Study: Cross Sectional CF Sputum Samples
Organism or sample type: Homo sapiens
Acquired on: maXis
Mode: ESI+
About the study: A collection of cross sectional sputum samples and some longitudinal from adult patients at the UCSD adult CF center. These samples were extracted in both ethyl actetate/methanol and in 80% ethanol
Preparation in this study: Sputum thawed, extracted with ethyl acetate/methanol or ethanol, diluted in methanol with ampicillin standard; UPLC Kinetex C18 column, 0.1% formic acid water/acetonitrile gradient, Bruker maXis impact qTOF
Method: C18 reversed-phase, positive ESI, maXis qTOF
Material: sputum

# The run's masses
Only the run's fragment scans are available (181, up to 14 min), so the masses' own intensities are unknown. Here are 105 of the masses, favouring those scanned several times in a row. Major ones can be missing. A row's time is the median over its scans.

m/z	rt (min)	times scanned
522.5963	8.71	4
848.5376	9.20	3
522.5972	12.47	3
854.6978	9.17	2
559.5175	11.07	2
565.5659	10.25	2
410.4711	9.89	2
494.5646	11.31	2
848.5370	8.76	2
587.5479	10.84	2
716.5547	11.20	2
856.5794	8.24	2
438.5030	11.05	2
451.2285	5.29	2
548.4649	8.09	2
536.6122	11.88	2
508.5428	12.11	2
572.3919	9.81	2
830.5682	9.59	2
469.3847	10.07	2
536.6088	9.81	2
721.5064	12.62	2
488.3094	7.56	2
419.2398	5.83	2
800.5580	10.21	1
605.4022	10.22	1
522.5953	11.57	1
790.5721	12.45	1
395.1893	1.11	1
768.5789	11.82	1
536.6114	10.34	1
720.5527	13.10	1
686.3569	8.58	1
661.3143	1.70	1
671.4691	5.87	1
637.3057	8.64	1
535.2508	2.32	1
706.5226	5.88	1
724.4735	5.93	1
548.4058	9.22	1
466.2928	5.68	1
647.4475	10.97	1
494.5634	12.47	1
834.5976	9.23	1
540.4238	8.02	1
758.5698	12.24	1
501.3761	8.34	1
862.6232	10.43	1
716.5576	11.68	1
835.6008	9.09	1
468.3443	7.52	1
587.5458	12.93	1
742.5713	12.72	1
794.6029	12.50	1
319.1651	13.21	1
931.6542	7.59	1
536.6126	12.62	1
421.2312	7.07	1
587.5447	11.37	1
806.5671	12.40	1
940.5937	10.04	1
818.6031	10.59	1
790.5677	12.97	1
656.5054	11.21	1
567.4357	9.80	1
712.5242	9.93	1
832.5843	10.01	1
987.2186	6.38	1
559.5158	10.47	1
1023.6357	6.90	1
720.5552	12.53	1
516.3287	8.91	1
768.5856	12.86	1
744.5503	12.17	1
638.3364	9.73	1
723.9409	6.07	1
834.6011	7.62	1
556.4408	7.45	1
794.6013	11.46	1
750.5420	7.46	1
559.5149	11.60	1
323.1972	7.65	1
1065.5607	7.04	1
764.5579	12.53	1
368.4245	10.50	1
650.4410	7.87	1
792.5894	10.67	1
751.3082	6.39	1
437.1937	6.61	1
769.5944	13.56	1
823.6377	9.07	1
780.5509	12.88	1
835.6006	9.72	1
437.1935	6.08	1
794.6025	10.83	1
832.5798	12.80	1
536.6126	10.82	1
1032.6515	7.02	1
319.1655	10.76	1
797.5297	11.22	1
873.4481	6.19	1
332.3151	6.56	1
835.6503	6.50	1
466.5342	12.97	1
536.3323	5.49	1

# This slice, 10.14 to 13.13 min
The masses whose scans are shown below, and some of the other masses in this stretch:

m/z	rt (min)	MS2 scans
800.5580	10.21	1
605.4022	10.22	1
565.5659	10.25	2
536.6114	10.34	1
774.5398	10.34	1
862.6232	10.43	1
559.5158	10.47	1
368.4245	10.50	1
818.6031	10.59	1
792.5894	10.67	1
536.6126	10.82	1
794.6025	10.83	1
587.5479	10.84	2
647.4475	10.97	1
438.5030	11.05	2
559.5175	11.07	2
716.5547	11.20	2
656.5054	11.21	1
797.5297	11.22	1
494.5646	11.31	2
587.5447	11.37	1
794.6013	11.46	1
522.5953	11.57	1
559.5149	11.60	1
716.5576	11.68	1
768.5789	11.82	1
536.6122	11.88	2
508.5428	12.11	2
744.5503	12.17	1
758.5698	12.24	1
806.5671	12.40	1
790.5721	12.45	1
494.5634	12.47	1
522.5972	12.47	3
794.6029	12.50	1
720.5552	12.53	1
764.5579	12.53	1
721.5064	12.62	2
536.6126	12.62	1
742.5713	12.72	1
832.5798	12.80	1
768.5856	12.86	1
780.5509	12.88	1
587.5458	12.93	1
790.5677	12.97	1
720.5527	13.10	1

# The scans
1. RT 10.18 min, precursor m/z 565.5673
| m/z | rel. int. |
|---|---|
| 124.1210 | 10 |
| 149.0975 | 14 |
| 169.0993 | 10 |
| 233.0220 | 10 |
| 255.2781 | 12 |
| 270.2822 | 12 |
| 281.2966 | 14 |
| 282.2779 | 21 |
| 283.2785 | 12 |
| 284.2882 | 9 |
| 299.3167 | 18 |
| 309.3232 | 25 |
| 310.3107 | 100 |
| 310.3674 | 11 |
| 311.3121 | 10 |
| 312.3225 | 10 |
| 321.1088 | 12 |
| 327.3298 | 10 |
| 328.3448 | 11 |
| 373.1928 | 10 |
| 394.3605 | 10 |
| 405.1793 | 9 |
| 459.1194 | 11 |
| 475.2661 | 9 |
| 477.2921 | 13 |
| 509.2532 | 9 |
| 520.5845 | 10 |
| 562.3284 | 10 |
Tentative composition C36H73N2O2+. Confidence 0.57.
Peaks: 310.3107 C20H40NO+; 282.2779 C18H36NO+; 281.2966 C18H37N2+; 255.2781 C16H35N2+
Candidates for C36H72N2O2 [M+H]+, with the chance of each: N-[2-(hexadecanoylamino)ethyl]octadecanamide, CCCCCCCCCCCCCCCCCC(=O)NCCNC(=O)CCCCCCCCCCCCCCC: 20%; N-[4-(hexadecanoylamino)butyl]hexadecanamide, CCCCCCCCCCCCCCCC(=O)NCCCCNC(=O)CCCCCCCCCCCCCCC: 8%; something else: 72%

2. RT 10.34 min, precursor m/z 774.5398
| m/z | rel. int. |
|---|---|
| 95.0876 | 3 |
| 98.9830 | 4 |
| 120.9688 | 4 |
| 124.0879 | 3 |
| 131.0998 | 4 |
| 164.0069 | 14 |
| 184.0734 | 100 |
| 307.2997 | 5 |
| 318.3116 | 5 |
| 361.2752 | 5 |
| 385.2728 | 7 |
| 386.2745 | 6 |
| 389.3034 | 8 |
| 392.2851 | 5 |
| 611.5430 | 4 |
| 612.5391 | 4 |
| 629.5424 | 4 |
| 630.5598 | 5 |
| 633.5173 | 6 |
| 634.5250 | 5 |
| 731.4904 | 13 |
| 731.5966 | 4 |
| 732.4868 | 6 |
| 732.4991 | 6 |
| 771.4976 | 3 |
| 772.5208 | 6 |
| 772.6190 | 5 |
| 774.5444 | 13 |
Tentative composition C45H77NO7P+. Confidence 0.74.
Peaks: 774.5444 C45H77NO7P+ (precursor); 732.4991 C42H71NO7P+ loss of C3H6; 731.4904 C42H70NO7P+•; 630.5598 C44H72NO+ loss of CH5O6P; 389.3034 C25H41O3+; 361.2752 C23H37O3+; 307.2997 C21H39O+

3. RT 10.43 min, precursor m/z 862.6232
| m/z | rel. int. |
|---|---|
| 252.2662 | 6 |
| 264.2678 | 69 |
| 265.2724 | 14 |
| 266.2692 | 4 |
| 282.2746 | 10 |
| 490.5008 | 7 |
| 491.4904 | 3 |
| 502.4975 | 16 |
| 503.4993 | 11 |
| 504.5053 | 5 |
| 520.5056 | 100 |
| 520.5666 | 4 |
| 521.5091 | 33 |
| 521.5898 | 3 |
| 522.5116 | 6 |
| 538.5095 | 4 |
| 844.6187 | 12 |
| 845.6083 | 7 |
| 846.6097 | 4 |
[M+H]+ of Hex2Cer 18:1;O2/16:0, C46H87NO13; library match, given at the level the spectrum supports.
Peaks: 844.6187 C46H86NO12+ loss of H2O; 520.5056 C34H66NO2+; 502.4975 C34H64NO+; 490.5008 C33H64NO+; 264.2678 C18H34N+

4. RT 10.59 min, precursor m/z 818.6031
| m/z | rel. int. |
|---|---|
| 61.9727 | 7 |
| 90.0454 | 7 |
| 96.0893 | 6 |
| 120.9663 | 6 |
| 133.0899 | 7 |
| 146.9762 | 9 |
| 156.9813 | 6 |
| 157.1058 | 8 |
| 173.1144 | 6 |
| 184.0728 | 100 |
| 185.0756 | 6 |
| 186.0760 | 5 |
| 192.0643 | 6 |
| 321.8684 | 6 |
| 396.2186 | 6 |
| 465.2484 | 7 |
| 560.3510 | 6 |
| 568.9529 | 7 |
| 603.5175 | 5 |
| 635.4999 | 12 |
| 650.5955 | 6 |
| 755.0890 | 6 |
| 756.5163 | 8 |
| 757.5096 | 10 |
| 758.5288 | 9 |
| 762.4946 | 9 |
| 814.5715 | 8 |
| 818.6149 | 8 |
Level 3: PC O-40:7 | C48H84NO7P | [M+H]+.
Peaks: 818.6149 C48H85NO7P+ (precursor); 560.3510 C32H51NO5P+; 396.2186 C24H30NO4+; 192.0643 C10H10NO3+

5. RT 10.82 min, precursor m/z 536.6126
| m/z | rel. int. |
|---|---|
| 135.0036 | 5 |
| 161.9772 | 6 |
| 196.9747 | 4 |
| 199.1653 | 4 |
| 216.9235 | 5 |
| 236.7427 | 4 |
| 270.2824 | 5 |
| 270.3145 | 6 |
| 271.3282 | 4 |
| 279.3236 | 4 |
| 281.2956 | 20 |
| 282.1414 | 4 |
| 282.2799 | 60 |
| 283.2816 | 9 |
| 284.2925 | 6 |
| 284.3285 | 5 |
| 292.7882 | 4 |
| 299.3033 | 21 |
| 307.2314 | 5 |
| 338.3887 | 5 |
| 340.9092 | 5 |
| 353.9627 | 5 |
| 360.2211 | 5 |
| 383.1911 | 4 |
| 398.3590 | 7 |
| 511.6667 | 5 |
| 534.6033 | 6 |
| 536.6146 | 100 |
Tentative composition C37H78N+. Some main peaks are unassigned, so the spectrum may be mixed.

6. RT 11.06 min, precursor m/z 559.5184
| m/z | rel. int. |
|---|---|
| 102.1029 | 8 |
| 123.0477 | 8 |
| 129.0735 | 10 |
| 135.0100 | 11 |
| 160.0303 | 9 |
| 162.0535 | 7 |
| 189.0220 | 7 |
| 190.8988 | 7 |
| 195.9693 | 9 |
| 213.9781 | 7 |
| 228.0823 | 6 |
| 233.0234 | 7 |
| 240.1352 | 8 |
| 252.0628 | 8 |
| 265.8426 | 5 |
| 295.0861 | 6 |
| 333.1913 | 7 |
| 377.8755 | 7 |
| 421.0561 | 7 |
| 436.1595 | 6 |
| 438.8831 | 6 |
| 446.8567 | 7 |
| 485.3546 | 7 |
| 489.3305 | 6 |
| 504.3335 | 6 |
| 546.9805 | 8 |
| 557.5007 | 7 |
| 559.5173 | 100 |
Tentative composition C34H68N2NaO2+. This ion alone may not settle the call.

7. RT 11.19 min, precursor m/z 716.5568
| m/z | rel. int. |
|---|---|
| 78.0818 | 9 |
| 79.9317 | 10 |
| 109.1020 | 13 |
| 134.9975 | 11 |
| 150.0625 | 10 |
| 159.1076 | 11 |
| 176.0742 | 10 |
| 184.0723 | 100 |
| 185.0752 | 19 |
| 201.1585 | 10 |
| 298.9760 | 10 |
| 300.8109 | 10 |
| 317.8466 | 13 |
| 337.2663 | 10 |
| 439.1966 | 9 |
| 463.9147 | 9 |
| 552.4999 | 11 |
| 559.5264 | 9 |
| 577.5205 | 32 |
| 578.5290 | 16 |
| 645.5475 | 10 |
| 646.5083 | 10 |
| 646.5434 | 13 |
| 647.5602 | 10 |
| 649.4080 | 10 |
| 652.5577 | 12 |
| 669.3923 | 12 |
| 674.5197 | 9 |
ether phosphatidylcholine; PC O-32:2; C40H78NO7P; [M+H]+.
Peaks: 646.5083 C40H71O4P+•; 578.5290 C33H73NO4P+ loss of C7H6O3; 577.5205 C37H69O4+ loss of C3H10NO3P; 552.4999 C34H66NO4+ loss of C6H13O3P; 109.1020 C8H13+

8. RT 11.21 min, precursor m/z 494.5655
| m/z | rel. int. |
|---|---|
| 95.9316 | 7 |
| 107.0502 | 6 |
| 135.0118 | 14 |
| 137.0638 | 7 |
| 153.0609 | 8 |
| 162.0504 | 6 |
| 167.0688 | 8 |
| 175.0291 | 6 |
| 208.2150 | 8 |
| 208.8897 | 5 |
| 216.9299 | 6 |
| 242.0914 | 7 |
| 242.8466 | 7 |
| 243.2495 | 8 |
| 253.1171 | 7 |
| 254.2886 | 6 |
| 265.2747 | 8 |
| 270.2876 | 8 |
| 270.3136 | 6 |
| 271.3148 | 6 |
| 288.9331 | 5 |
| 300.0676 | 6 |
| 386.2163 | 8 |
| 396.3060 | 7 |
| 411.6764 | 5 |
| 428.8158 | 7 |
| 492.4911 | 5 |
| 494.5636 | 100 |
Tentative composition C34H72N+.

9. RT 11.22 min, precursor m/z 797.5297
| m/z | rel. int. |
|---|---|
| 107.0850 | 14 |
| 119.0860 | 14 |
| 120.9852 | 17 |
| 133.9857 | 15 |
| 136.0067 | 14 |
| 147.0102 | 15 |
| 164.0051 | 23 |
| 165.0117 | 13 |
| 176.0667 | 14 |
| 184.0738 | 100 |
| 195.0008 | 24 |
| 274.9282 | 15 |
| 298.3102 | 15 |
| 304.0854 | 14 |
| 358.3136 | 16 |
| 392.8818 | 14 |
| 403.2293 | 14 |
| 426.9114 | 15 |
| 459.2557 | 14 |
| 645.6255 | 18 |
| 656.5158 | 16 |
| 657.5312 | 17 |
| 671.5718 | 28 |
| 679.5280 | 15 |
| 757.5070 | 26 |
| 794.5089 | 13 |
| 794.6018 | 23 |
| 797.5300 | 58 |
Small ions: 119.0860 C9H11+, 107.0850 C8H11+.

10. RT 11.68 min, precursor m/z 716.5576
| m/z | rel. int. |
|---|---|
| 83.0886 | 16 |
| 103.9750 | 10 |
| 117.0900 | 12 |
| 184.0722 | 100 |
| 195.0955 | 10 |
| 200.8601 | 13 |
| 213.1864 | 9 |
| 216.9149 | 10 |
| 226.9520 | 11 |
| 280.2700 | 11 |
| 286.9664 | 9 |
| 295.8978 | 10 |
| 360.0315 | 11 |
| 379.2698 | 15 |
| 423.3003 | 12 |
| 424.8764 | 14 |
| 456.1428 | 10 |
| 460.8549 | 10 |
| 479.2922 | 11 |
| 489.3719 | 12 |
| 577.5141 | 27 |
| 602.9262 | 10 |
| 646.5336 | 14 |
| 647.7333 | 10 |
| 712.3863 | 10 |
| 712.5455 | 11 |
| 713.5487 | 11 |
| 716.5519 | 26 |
Level 3: PC O-32:2 | C40H78NO7P | [M+H]+.
Peaks: 716.5519 C40H79NO7P+ (precursor); 489.3719 C27H54O5P+; 117.0900 C6H13O2+

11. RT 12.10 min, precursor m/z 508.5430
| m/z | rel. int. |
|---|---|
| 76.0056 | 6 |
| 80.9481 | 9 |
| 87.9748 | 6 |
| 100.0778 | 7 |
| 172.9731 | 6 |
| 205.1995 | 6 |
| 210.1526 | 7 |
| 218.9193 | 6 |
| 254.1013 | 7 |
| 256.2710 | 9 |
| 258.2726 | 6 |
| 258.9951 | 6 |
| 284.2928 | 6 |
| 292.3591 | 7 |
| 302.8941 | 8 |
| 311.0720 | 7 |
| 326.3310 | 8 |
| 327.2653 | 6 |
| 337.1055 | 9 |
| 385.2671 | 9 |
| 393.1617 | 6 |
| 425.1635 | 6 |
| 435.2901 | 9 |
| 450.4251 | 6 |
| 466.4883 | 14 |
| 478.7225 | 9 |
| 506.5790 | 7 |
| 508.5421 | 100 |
Tentative composition C34H70NO+. This scan alone may not settle the call.

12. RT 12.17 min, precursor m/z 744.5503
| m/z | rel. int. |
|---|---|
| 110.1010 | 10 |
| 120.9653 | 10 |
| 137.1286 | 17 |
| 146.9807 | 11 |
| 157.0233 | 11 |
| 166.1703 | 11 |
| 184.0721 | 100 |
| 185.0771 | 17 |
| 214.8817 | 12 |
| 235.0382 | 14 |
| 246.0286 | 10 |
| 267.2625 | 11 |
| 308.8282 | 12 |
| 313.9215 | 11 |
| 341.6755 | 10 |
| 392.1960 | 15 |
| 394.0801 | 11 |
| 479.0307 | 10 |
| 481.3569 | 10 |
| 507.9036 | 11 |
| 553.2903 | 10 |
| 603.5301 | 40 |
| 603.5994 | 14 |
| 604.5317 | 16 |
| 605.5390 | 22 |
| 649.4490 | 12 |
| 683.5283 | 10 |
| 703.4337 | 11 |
Tentative composition C41H79NO8P+.

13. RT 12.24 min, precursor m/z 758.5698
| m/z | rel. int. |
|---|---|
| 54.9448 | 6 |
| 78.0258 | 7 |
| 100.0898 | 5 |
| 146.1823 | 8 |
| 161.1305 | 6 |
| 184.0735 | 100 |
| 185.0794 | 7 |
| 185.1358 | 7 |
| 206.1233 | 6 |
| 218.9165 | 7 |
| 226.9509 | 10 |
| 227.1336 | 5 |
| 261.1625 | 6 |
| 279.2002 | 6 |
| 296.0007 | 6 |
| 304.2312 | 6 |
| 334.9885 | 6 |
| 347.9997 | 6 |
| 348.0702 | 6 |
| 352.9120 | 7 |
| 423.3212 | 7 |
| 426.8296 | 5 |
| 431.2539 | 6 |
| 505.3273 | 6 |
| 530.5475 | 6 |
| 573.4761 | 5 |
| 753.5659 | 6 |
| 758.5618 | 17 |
[M+H]+ of PC 34:2, C42H80NO8P (rule-based lipid annotation).
Peaks: 758.5618 C42H81NO8P+ (precursor); 505.3273 C26H50O7P+; 431.2539 C22H40O6P+; 423.3212 C22H48O5P+

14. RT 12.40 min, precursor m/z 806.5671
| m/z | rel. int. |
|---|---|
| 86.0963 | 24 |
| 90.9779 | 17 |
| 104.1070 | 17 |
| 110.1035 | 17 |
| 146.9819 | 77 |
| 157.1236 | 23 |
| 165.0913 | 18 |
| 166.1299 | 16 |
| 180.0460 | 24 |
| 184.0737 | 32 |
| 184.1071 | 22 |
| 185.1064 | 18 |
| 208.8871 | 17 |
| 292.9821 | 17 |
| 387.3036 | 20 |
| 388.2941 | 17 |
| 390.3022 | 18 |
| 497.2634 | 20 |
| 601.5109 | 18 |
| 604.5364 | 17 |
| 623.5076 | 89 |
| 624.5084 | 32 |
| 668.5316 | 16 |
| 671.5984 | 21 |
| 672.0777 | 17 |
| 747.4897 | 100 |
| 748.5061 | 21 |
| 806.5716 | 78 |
Tentative composition C46H81NO8P+.

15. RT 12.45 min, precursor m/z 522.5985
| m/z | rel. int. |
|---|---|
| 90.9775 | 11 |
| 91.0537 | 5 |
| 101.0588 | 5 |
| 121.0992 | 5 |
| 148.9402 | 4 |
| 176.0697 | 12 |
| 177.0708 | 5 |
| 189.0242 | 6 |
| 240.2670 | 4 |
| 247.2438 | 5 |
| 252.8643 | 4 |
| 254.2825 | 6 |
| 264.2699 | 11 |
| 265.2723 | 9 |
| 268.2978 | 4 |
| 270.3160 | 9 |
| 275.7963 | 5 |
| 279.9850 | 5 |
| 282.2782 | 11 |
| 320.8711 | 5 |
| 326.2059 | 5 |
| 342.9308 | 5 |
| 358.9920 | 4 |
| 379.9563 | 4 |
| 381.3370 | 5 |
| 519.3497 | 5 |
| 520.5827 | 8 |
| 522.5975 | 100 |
Tentative composition C36H76N+. This scan alone may not settle the call.

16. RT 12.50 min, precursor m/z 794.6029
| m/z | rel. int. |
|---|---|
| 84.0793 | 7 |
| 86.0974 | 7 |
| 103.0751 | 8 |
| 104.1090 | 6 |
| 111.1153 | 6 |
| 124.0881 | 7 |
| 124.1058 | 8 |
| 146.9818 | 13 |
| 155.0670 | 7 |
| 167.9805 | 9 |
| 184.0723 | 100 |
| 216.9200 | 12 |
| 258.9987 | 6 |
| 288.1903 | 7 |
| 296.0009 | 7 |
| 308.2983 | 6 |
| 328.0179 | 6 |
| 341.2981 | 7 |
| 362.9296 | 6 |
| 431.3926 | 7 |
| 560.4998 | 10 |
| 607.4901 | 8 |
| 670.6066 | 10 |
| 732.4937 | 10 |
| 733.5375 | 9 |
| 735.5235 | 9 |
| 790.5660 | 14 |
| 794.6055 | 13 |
Likely the lipid PC O-38:5 (C46H84NO7P, [M+H]+). Confidence 0.74.
Peaks: 258.9987 C9H8O7P+; 103.0751 C5H11O2+; 86.0974 C5H12N+

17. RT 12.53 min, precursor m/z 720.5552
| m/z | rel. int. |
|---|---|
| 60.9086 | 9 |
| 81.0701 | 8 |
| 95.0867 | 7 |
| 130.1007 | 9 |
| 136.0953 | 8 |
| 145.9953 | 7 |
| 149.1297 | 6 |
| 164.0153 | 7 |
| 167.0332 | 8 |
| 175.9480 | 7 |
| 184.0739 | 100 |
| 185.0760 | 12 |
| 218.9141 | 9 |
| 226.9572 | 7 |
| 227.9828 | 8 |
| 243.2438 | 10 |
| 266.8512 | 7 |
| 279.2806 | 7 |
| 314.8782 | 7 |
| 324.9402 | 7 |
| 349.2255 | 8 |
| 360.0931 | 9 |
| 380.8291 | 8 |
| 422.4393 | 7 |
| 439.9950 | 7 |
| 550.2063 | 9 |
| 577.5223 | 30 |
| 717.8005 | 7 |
phosphatidylcholine; PC 31:0; C39H78NO8P; [M+H]+. Sum composition; the individual chains are not resolved.
Peaks: 577.5223 C37H69O4+; 167.0332 C8H7O4+; 81.0701 C6H9+

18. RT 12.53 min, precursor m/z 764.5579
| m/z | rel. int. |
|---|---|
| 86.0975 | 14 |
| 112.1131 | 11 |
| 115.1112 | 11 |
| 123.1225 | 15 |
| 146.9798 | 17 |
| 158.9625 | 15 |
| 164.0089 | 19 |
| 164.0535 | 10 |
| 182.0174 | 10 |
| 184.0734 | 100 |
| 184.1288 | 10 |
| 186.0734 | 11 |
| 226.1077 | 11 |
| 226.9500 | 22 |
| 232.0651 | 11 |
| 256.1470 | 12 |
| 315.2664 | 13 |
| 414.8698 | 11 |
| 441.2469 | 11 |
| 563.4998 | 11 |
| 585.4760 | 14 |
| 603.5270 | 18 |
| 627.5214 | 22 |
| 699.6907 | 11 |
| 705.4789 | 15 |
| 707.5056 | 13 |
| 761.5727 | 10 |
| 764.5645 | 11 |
Tentative composition C44H79NO7P+.

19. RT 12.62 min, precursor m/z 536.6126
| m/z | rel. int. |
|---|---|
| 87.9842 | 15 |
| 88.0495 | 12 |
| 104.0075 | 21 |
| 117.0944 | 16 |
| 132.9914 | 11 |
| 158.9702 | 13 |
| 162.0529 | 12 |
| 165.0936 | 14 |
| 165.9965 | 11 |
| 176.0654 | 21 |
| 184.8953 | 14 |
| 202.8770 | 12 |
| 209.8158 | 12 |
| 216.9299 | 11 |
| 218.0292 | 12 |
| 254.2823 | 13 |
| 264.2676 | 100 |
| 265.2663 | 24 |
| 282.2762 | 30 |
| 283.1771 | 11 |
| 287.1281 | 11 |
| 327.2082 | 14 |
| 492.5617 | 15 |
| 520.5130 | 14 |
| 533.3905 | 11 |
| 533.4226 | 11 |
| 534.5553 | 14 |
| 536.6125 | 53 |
Tentative composition C37H78N+. Some main peaks are unassigned, so the spectrum may be mixed.

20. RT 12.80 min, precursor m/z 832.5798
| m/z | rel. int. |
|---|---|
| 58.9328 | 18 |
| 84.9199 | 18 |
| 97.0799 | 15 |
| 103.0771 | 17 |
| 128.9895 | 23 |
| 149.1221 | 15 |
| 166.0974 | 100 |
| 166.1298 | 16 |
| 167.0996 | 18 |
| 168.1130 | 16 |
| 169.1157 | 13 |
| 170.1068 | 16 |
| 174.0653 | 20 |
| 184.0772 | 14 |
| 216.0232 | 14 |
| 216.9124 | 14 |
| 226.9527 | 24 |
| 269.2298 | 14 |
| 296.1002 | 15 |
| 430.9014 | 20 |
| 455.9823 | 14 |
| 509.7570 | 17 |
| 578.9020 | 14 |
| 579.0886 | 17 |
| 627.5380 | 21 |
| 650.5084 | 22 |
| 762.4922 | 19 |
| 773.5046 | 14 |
Precursor loses C3H9N to 773.5046.

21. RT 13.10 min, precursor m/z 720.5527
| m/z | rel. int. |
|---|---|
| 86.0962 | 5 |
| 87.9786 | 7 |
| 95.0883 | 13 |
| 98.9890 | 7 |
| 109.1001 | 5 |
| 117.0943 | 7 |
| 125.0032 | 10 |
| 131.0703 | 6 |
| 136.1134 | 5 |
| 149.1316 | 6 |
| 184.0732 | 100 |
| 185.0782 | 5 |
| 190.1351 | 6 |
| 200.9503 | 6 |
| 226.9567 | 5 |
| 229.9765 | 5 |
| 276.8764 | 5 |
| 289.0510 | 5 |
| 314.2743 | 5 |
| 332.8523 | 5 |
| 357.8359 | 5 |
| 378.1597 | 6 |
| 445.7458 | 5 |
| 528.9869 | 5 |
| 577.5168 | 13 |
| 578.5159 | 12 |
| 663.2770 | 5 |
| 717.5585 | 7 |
[M+H]+ of PC 31:0, C39H78NO8P (rule-based lipid annotation).
Peaks: 578.5159 C36H68NO4+; 577.5168 C37H69O4+; 149.1316 C11H17+; 131.0703 C6H11O3+; 109.1001 C8H13+; 86.0962 C5H12N+

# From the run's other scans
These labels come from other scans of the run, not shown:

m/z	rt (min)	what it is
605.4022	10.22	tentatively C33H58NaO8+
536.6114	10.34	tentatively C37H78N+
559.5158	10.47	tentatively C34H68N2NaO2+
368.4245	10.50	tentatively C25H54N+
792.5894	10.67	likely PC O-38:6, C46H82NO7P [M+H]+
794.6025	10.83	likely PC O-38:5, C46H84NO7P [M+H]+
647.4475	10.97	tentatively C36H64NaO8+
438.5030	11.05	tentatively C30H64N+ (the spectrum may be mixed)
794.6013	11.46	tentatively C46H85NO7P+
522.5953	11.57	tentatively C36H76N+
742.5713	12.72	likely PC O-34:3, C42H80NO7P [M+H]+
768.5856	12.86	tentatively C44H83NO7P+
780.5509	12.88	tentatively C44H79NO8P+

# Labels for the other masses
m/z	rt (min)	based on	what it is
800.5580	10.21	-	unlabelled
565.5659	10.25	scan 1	tentatively C36H73N2O2+
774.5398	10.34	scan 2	tentatively C45H77NO7P+
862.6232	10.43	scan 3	putatively Hex2Cer 18:1;O2/16:0, C46H87NO13 [M+H]+
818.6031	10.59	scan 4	PC O-40:7, C48H84NO7P [M+H]+
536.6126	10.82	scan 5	tentatively C37H78N+ (the spectrum may be mixed)
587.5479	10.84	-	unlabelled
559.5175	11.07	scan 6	tentatively C34H68N2NaO2+
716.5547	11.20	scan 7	PC O-32:2, C40H78NO7P [M+H]+
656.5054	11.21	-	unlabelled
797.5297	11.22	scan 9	unlabelled
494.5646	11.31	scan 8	tentatively C34H72N+
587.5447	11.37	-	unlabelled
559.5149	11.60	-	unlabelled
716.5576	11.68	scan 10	PC O-32:2, C40H78NO7P [M+H]+
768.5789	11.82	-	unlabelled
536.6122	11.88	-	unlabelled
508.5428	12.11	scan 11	tentatively C34H70NO+
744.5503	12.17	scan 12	tentatively C41H79NO8P+
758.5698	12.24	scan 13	PC 34:2, C42H80NO8P [M+H]+
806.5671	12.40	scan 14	tentatively C46H81NO8P+
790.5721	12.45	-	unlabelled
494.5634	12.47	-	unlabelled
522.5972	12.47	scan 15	tentatively C36H76N+
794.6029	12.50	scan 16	likely PC O-38:5, C46H84NO7P [M+H]+
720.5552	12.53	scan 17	PC 31:0, C39H78NO8P [M+H]+
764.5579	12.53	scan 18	tentatively C44H79NO7P+
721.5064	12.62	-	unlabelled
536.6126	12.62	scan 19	tentatively C37H78N+ (the spectrum may be mixed)
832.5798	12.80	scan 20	unlabelled
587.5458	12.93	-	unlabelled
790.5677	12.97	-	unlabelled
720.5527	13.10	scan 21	PC 31:0, C39H78NO8P [M+H]+